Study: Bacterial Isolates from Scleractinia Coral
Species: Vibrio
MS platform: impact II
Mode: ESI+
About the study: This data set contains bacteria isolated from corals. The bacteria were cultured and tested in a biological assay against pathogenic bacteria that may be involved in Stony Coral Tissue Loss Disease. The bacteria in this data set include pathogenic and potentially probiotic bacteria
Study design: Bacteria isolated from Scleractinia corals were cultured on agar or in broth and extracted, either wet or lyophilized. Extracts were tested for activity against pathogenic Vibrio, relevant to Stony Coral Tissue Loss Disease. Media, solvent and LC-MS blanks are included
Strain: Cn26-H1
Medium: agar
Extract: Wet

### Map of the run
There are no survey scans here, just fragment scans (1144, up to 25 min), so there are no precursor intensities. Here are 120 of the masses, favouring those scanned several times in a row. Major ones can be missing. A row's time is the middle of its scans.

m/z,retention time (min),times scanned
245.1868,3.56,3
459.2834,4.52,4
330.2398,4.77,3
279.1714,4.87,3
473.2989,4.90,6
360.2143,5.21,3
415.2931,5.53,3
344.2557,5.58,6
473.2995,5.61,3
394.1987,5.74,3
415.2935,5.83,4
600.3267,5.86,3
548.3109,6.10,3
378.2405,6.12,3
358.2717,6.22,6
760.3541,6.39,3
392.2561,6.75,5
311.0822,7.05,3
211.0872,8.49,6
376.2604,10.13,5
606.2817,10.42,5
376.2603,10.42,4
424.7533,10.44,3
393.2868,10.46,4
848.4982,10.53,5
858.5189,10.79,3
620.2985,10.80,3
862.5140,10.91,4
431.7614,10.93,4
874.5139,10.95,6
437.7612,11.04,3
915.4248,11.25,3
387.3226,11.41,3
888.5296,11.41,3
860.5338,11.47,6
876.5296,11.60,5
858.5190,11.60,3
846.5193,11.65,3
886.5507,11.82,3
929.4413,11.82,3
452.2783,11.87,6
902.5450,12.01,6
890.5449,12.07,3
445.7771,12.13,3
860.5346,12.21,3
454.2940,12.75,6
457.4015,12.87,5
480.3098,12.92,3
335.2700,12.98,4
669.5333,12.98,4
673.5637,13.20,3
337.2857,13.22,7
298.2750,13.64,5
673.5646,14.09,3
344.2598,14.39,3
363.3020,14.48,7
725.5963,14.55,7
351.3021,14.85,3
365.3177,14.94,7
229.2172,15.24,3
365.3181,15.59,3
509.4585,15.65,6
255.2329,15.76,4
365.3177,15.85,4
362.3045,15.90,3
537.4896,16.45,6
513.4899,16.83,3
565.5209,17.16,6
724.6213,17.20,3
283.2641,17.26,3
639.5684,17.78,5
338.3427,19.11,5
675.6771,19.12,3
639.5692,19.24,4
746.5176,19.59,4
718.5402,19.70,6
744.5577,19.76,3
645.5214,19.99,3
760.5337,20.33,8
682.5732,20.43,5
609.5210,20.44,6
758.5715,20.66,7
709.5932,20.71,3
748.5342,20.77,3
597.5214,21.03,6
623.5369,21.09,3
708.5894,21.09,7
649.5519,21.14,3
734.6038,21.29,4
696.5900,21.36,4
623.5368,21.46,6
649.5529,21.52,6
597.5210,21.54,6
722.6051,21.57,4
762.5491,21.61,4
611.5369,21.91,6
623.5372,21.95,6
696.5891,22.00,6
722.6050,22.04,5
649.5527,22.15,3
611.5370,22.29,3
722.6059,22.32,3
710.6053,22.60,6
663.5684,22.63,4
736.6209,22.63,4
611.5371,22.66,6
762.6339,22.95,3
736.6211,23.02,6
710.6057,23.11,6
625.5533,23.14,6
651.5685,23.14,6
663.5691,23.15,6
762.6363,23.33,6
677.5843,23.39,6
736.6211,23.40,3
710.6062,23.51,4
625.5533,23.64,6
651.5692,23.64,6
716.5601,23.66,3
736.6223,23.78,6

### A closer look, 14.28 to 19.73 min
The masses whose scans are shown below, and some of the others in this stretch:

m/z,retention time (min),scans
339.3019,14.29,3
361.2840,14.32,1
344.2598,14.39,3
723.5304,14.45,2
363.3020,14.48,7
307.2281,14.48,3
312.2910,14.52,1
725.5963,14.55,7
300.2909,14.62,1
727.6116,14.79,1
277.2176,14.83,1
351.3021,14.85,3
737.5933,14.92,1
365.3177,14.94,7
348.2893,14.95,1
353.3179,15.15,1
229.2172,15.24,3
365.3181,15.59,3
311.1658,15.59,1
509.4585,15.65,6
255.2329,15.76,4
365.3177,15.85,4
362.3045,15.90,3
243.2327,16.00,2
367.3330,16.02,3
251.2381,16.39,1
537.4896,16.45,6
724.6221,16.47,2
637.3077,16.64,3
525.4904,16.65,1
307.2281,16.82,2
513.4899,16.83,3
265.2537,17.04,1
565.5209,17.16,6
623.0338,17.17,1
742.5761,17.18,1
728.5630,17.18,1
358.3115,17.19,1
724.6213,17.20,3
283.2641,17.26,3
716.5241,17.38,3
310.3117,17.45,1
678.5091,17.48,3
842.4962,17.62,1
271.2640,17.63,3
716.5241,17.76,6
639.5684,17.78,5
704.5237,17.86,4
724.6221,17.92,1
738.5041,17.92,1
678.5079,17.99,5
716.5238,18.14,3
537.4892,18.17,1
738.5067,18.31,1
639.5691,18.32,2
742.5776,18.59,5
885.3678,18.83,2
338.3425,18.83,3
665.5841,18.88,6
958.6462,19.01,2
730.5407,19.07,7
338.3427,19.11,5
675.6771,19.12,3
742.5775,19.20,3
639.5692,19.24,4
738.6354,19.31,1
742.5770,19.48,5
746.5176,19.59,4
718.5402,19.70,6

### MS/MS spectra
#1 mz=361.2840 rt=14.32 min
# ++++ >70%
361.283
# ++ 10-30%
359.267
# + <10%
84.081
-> The ion is C20H38N2NaO2+. Another ion of the same compound would help confirm this.

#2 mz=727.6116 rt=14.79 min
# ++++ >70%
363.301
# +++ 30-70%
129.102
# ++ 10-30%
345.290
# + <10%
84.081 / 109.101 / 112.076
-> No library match. Tentative formulas, best first: C42H84N2O5P+, score 0.09. Low-mass fragments fit 129.102 C6H13N2O+, 84.081 C5H10N+.

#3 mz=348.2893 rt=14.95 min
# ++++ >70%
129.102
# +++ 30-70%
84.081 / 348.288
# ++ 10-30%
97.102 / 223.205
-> Best ion formula, uncertain: C20H39NNaO2+. Another ion of the same compound would help confirm this. Confidence 0.70.
Fragment ions: 348.288 C20H39NNaO2+ (precursor); 223.205 C15H27O+; 97.102 C7H13+; 84.081 C5H10N+

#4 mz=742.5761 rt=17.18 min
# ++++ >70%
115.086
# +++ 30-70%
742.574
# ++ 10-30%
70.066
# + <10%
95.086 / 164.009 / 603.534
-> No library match. Formula: undetermined. Low-mass fragments fit 115.086 C5H11N2O+, 95.086 C7H11+, 70.066 C4H8N+.

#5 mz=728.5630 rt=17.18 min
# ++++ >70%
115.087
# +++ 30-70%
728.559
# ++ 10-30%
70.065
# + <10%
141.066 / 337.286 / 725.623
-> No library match. Formula: undetermined. Low-mass fragments fit 141.066 C6H9N2O2+, 115.087 C5H11N2O+, 70.065 C4H8N+.

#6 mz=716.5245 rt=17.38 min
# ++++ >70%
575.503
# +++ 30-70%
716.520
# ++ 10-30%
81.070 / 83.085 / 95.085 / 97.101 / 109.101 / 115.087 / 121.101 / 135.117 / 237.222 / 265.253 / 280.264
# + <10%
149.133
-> phosphatidylethanolamine; PE 34:2; C39H74NO8P; [M+H]+. Sum composition; the individual chains are not resolved.
Fragment ions: 716.520 C39H75NO8P+ (precursor); 575.503 C37H67O4+; 280.264 C18H34NO+; 265.253 C18H33O+; 237.222 C16H29O+; 149.133 C11H17+; 135.117 C10H15+; 121.101 C9H13+; 109.101 C8H13+; 97.101 C7H13+; 95.085 C7H11+; 83.085 C6H11+; 81.070 C6H9+

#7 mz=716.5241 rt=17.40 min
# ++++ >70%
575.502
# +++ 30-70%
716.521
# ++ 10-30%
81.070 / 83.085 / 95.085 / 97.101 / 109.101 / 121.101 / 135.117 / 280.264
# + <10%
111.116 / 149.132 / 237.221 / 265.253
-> Lipid: PE 34:2 (C39H74NO8P, [M+H]+).
Fragment ions: 716.521 C39H75NO8P+ (precursor); 575.502 C37H67O4+; 280.264 C18H34NO+; 265.253 C18H33O+; 237.221 C16H29O+; 149.132 C11H17+; 135.117 C10H15+; 121.101 C9H13+; 111.116 C8H15+; 109.101 C8H13+; 97.101 C7H13+; 95.085 C7H11+; 83.085 C6H11+; 81.070 C6H9+

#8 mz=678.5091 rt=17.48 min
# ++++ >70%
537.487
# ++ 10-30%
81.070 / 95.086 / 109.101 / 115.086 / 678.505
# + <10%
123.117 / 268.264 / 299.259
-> PE 31:0, C36H72NO8P, [M+H]+; phosphatidylethanolamine by its class-specific fragments. Only the total of carbons and double bonds is known.
Fragment ions: 678.505 C36H73NO8P+ (precursor); 537.487 C34H65O4+; 299.259 C18H35O3+; 268.264 C17H34NO+; 123.117 C9H15+; 109.101 C8H13+; 95.086 C7H11+; 81.070 C6H9+

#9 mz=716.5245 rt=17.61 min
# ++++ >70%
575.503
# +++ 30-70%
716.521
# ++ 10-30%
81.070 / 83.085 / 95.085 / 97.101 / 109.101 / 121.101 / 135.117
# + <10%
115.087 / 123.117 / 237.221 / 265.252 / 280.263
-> PE 34:2, C39H74NO8P, [M+H]+; phosphatidylethanolamine by its class-specific fragments.
Fragment ions: 716.521 C39H75NO8P+ (precursor); 575.503 C37H67O4+; 280.263 C18H34NO+; 265.252 C18H33O+; 237.221 C16H29O+; 135.117 C10H15+; 123.117 C9H15+; 121.101 C9H13+; 109.101 C8H13+; 97.101 C7H13+; 95.085 C7H11+; 83.085 C6H11+; 81.070 C6H9+

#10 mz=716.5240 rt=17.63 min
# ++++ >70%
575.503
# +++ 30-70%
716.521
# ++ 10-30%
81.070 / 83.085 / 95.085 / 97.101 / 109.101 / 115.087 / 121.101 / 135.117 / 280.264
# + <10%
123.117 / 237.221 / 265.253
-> [M+H]+ of PE 34:2, C39H74NO8P (rule-based lipid annotation).
Fragment ions: 716.521 C39H75NO8P+ (precursor); 575.503 C37H67O4+; 280.264 C18H34NO+; 265.253 C18H33O+; 237.221 C16H29O+; 135.117 C10H15+; 123.117 C9H15+; 121.101 C9H13+; 109.101 C8H13+; 97.101 C7H13+; 95.085 C7H11+; 83.085 C6H11+; 81.070 C6H9+

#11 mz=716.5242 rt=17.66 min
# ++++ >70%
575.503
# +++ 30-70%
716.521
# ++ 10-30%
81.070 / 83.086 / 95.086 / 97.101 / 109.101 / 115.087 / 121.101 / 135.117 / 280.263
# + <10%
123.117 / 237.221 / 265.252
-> PE 34:2, C39H74NO8P, [M+H]+; phosphatidylethanolamine by its class-specific fragments. Only the total of carbons and double bonds is known.
Fragment ions: 716.521 C39H75NO8P+ (precursor); 575.503 C37H67O4+; 280.263 C18H34NO+; 265.252 C18H33O+; 237.221 C16H29O+; 135.117 C10H15+; 123.117 C9H15+; 121.101 C9H13+; 109.101 C8H13+; 97.101 C7H13+; 95.086 C7H11+; 83.086 C6H11+; 81.070 C6H9+

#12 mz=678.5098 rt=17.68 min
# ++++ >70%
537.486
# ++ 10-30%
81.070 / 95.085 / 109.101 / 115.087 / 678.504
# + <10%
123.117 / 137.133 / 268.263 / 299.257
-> PE 31:0, C36H72NO8P, [M+H]+; phosphatidylethanolamine by its class-specific fragments.
Fragment ions: 678.504 C36H73NO8P+ (precursor); 537.486 C34H65O4+; 299.257 C18H35O3+; 268.263 C17H34NO+; 137.133 C10H17+; 123.117 C9H15+; 109.101 C8H13+; 95.085 C7H11+; 81.070 C6H9+

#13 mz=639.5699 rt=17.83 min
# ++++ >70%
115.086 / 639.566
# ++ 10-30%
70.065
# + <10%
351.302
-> Likely formula C38H74N2O5 ([M+H]+, ion C38H75N2O5+). Confidence 1.00. Class: Carboxylic acids and derivatives.
Fragment ions: 639.566 C38H75N2O5+ (precursor); 351.302 C21H39N2O2+; 115.086 C5H11N2O+; 70.065 C4H8N+
Possible structures for C38H74N2O5 [M+H]+ (probability): CCCCCCCCCCCCCCCCC(=O)OC(CCCCCCCC)CCCCCCC(=O)NC(CCCN)C(=O)O (13%); 5-amino-2-(9-undecanoyloxydocosanoylamino)pentanoic acid, CCCCCCCCCCCCCC(CCCCCCCC(=O)NC(CCCN)C(=O)O)OC(=O)CCCCCCCCCC (5%); 5-amino-2-(9-decanoyloxytricosanoylamino)pentanoic acid, CCCCCCCCCCCCCCC(CCCCCCCC(=O)NC(CCCN)C(=O)O)OC(=O)CCCCCCCCC (4%); something else (78%)

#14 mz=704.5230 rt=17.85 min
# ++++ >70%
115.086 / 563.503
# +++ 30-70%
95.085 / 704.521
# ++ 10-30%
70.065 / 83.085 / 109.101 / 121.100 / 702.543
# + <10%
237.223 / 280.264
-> PE 33:1, C38H74NO8P, [M+H]+; phosphatidylethanolamine by its class-specific fragments.
Fragment ions: 704.521 C38H75NO8P+ (precursor); 563.503 C36H67O4+; 280.264 C18H34NO+; 121.100 C9H13+; 109.101 C8H13+; 95.085 C7H11+; 83.085 C6H11+; 70.065 C4H8N+

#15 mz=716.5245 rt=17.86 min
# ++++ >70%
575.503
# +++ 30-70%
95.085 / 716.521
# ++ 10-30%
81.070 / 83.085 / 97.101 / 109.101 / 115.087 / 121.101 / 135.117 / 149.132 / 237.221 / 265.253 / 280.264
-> Lipid: PE 34:2 (C39H74NO8P, [M+H]+). Sum composition; the individual chains are not resolved.
Fragment ions: 716.521 C39H75NO8P+ (precursor); 575.503 C37H67O4+; 280.264 C18H34NO+; 265.253 C18H33O+; 237.221 C16H29O+; 149.132 C11H17+; 135.117 C10H15+; 121.101 C9H13+; 109.101 C8H13+; 97.101 C7H13+; 95.085 C7H11+; 83.085 C6H11+; 81.070 C6H9+

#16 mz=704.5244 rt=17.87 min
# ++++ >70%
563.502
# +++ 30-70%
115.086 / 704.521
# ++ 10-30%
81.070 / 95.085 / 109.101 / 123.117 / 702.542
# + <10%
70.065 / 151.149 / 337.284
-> PE 33:1, C38H74NO8P, [M+H]+; phosphatidylethanolamine by its class-specific fragments.
Fragment ions: 704.521 C38H75NO8P+ (precursor); 563.502 C36H67O4+; 151.149 C11H19+; 123.117 C9H15+; 109.101 C8H13+; 95.085 C7H11+; 81.070 C6H9+; 70.065 C4H8N+

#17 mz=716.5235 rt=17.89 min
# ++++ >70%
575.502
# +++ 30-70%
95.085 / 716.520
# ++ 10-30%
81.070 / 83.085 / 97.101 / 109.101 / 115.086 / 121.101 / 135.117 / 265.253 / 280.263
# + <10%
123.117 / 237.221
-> phosphatidylethanolamine; PE 34:2; C39H74NO8P; [M+H]+. Sum composition; the individual chains are not resolved.
Fragment ions: 716.520 C39H75NO8P+ (precursor); 575.502 C37H67O4+; 280.263 C18H34NO+; 265.253 C18H33O+; 237.221 C16H29O+; 135.117 C10H15+; 123.117 C9H15+; 121.101 C9H13+; 109.101 C8H13+; 97.101 C7H13+; 95.085 C7H11+; 83.085 C6H11+; 81.070 C6H9+

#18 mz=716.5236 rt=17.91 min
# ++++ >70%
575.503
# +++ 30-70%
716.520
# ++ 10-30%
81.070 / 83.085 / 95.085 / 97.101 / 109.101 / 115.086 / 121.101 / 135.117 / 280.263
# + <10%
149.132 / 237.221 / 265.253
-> Level 3: PE 34:2 | C39H74NO8P | [M+H]+.
Fragment ions: 716.520 C39H75NO8P+ (precursor); 575.503 C37H67O4+; 280.263 C18H34NO+; 265.253 C18H33O+; 237.221 C16H29O+; 149.132 C11H17+; 135.117 C10H15+; 121.101 C9H13+; 109.101 C8H13+; 97.101 C7H13+; 95.085 C7H11+; 83.085 C6H11+; 81.070 C6H9+

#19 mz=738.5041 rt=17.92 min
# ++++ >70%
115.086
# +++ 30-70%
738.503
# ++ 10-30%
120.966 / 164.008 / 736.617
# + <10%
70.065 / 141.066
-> The ion is C39H74NNaO8P+. Another ion of the same compound would help confirm this. Much of the strong signal is not assigned to this ion.

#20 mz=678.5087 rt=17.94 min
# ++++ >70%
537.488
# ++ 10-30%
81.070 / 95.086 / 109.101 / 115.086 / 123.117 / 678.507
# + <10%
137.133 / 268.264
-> Fragments are those of a phosphatidylethanolamine. Mass fits PE 31:0, C36H72NO8P, as [M+H]+.
Fragment ions: 678.507 C36H73NO8P+ (precursor); 537.488 C34H65O4+; 268.264 C17H34NO+; 137.133 C10H17+; 123.117 C9H15+; 109.101 C8H13+; 95.086 C7H11+; 81.070 C6H9+

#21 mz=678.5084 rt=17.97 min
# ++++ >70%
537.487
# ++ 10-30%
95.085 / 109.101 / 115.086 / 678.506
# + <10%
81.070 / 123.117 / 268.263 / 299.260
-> Level 3: PE 31:0 | C36H72NO8P | [M+H]+.
Fragment ions: 678.506 C36H73NO8P+ (precursor); 537.487 C34H65O4+; 268.263 C17H34NO+; 123.117 C9H15+; 109.101 C8H13+; 95.085 C7H11+; 81.070 C6H9+

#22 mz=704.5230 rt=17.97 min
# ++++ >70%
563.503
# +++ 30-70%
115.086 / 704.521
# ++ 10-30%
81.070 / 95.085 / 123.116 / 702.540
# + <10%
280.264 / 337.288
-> Lipid: PE 33:1 (C38H74NO8P, [M+H]+).
Fragment ions: 704.521 C38H75NO8P+ (precursor); 563.503 C36H67O4+; 280.264 C18H34NO+; 123.116 C9H15+; 95.085 C7H11+; 81.070 C6H9+

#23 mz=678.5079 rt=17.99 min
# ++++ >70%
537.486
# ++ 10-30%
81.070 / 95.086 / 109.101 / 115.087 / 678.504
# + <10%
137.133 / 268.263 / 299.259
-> Fragments are those of a phosphatidylethanolamine. Mass fits PE 31:0, C36H72NO8P, as [M+H]+.
Fragment ions: 678.504 C36H73NO8P+ (precursor); 537.486 C34H65O4+; 299.259 C18H35O3+; 268.263 C17H34NO+; 137.133 C10H17+; 109.101 C8H13+; 95.086 C7H11+; 81.070 C6H9+

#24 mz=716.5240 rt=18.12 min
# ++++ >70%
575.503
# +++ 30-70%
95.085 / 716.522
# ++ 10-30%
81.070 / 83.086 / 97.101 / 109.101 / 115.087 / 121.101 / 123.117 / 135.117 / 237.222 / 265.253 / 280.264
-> Level 3: PE 34:2 | C39H74NO8P | [M+H]+.
Fragment ions: 716.522 C39H75NO8P+ (precursor); 575.503 C37H67O4+; 280.264 C18H34NO+; 265.253 C18H33O+; 237.222 C16H29O+; 135.117 C10H15+; 123.117 C9H15+; 121.101 C9H13+; 109.101 C8H13+; 97.101 C7H13+; 95.085 C7H11+; 83.086 C6H11+; 81.070 C6H9+

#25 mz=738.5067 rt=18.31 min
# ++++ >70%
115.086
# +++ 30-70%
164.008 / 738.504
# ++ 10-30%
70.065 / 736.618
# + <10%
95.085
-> The ion is C39H74NNaO8P+. Another ion of the same compound would help confirm this. Much of the strong signal is not assigned to this ion.

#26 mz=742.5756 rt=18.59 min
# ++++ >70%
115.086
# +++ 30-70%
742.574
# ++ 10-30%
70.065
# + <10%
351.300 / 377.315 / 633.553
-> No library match. Formula: undetermined. Low-mass fragments fit 115.086 C5H11N2O+, 70.065 C4H8N+.

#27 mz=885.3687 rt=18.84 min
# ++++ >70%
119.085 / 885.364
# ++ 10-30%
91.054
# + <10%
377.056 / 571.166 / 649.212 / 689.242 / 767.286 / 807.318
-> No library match. Formula: undetermined. Low-mass fragments fit 119.085 C9H11+, 91.054 C7H7+.

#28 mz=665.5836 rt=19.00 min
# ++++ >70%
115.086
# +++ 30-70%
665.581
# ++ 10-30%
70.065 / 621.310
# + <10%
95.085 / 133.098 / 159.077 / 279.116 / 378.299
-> Tentatively CCCCCCCCCC=CCCCCCCCCCC(=O)OC(CCCCCC)CCCCCCC(=O)NC(CCCN)C(=O)O or a related isomer (C40H76N2O5, [M+H]+). Confidence 0.53. Class: Carboxylic acids and derivatives.
Fragment ions: 665.581 C40H77N2O5+ (precursor); 378.299 C23H40NO3+; 159.077 C6H11N2O3+; 115.086 C5H11N2O+; 70.065 C4H8N+

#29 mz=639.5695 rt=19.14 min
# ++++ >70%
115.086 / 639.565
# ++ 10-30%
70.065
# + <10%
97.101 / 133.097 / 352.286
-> Likely formula C38H74N2O5 ([M+H]+, ion C38H75N2O5+). Confidence 0.98. Class: Carboxylic acids and derivatives.
Fragment ions: 639.565 C38H75N2O5+ (precursor); 352.286 C21H38NO3+; 133.097 C5H13N2O2+; 115.086 C5H11N2O+; 70.065 C4H8N+
Possible structures for C38H74N2O5 [M+H]+ (probability): CCCCCCCCCCCCCCCCC(=O)OC(CCCCCCCCCCCCC)CC(=O)NC(CCCN)C(=O)O (in silico) (8%); CCCCCCCCCCCCCCCCC(=O)OC(CCCCCCCC)CCCCCCC(=O)NC(CCCN)C(=O)O (3%); CC(C)CCCCCCCCCCCCCC(=O)OC(CCCCCCCCCCC(C)C)CC(=O)NC(CCCN)C(=O)O (in silico) (3%); something else (86%)

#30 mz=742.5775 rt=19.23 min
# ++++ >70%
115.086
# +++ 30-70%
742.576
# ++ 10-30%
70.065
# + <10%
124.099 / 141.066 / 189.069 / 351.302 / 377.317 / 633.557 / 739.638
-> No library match. Formula: undetermined. Low-mass fragments fit 115.086 C5H11N2O+, 70.065 C4H8N+.

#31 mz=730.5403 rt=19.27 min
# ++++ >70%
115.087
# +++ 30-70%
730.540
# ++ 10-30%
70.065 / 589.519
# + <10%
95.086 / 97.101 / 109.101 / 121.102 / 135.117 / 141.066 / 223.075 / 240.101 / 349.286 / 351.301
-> Best ion formula, uncertain: C40H77NO8P+.

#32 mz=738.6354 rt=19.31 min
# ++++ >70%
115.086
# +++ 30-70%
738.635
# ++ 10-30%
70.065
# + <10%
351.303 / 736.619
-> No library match. Tentative formulas, best first: C43H84N3O6+, score 0.09. Low-mass fragments fit 115.086 C5H11N2O+, 70.065 C4H8N+.

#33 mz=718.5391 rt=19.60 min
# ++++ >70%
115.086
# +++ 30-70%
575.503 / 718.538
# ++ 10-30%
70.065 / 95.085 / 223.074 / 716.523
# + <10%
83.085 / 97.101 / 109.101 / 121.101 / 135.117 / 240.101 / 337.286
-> The ion is C39H77NO8P+. A better scan would help confirm this.

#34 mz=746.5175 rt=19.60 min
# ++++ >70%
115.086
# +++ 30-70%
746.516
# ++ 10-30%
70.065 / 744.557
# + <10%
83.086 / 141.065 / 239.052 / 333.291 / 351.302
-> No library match. Formula: undetermined. Low-mass fragments fit 115.086 C5H11N2O+, 70.065 C4H8N+.

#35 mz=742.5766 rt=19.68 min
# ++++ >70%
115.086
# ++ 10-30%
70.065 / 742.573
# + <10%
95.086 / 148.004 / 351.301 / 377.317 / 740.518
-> Best ion formula, uncertain: C42H81NO7P+. Another ion of the same compound would help confirm this. Much of the strong signal is not assigned to this ion.

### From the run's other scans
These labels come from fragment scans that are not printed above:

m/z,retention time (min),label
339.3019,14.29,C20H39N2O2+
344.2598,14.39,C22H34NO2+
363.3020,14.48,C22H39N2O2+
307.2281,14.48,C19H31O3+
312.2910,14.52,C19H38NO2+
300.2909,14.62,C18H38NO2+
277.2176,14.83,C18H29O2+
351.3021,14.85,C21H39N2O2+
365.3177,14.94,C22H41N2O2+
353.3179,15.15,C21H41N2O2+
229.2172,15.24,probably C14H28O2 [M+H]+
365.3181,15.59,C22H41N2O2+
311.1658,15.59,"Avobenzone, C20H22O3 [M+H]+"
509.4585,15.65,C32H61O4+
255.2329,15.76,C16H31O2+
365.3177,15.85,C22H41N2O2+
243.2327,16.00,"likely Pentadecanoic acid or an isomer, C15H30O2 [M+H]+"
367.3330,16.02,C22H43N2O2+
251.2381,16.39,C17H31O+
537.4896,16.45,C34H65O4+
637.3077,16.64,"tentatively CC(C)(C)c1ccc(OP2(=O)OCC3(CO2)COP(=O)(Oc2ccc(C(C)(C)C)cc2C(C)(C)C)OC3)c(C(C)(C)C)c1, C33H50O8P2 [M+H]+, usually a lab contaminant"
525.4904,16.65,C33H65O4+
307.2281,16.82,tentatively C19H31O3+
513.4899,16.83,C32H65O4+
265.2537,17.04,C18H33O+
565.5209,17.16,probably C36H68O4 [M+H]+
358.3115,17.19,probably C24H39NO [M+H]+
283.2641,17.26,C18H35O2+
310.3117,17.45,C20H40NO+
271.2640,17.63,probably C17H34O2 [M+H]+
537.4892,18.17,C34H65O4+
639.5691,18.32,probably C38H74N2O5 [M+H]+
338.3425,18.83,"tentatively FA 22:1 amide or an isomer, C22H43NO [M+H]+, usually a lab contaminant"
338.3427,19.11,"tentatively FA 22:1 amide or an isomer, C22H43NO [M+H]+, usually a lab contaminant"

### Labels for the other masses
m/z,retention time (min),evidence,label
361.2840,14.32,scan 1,probably C20H38N2NaO2+
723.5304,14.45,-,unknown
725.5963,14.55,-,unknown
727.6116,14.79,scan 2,unknown
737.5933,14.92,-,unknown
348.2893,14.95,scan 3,tentatively C20H39NNaO2+
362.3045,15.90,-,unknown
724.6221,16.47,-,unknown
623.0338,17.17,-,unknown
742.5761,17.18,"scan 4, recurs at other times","unknown (perhaps background, or a peak's tail)"
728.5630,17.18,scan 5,unknown
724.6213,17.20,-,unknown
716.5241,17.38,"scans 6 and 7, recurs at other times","PE 34:2, C39H74NO8P [M+H]+ (perhaps background, or a peak's tail)"
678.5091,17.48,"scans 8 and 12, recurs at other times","PE 31:0, C36H72NO8P [M+H]+ (perhaps background, or a peak's tail)"
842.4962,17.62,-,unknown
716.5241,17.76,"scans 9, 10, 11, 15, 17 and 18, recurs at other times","PE 34:2, C39H74NO8P [M+H]+ (perhaps background, or a peak's tail)"
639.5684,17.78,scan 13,probably C38H74N2O5 [M+H]+
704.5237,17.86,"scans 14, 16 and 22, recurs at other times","PE 33:1, C38H74NO8P [M+H]+ (perhaps background, or a peak's tail)"
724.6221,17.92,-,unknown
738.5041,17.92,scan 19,probably C39H74NNaO8P+ (the spectrum may be mixed)
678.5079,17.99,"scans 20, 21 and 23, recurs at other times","PE 31:0, C36H72NO8P [M+H]+ (perhaps background, or a peak's tail)"
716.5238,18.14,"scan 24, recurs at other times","PE 34:2, C39H74NO8P [M+H]+ (perhaps background, or a peak's tail)"
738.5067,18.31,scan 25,probably C39H74NNaO8P+ (the spectrum may be mixed)
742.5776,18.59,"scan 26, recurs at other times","unknown (perhaps background, or a peak's tail)"
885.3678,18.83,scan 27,unknown
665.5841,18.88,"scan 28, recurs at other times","tentatively CCCCCCCCCC=CCCCCCCCCCC(=O)OC(CCCCCC)CCCCCCC(=O)NC(CCCN)C(=O)O or an isomer, C40H76N2O5 [M+H]+ (perhaps background, or a peak's tail)"
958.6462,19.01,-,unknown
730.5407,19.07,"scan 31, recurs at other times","tentatively C40H77NO8P+ (perhaps background, or a peak's tail)"
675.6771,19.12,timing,"probably [2M+H]+ of the molecule that gives 338.3427 (tentatively FA 22:1 amide or an isomer), usually a lab contaminant"
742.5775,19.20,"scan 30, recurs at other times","unknown (perhaps background, or a peak's tail)"
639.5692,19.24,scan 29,probably C38H74N2O5 [M+H]+
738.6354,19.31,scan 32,unknown
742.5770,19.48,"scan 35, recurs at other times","tentatively C42H81NO7P+ (the spectrum may be mixed) (perhaps background, or a peak's tail)"
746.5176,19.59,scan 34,unknown
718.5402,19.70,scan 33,probably C39H77NO8P+

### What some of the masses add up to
- At 19.11 min, 2 masses probably come from one molecule, tentatively FA 22:1 amide or an isomer (C22H43NO), usually a lab contaminant: 338.3427 [M+H]+ and 675.6771 [2M+H]+.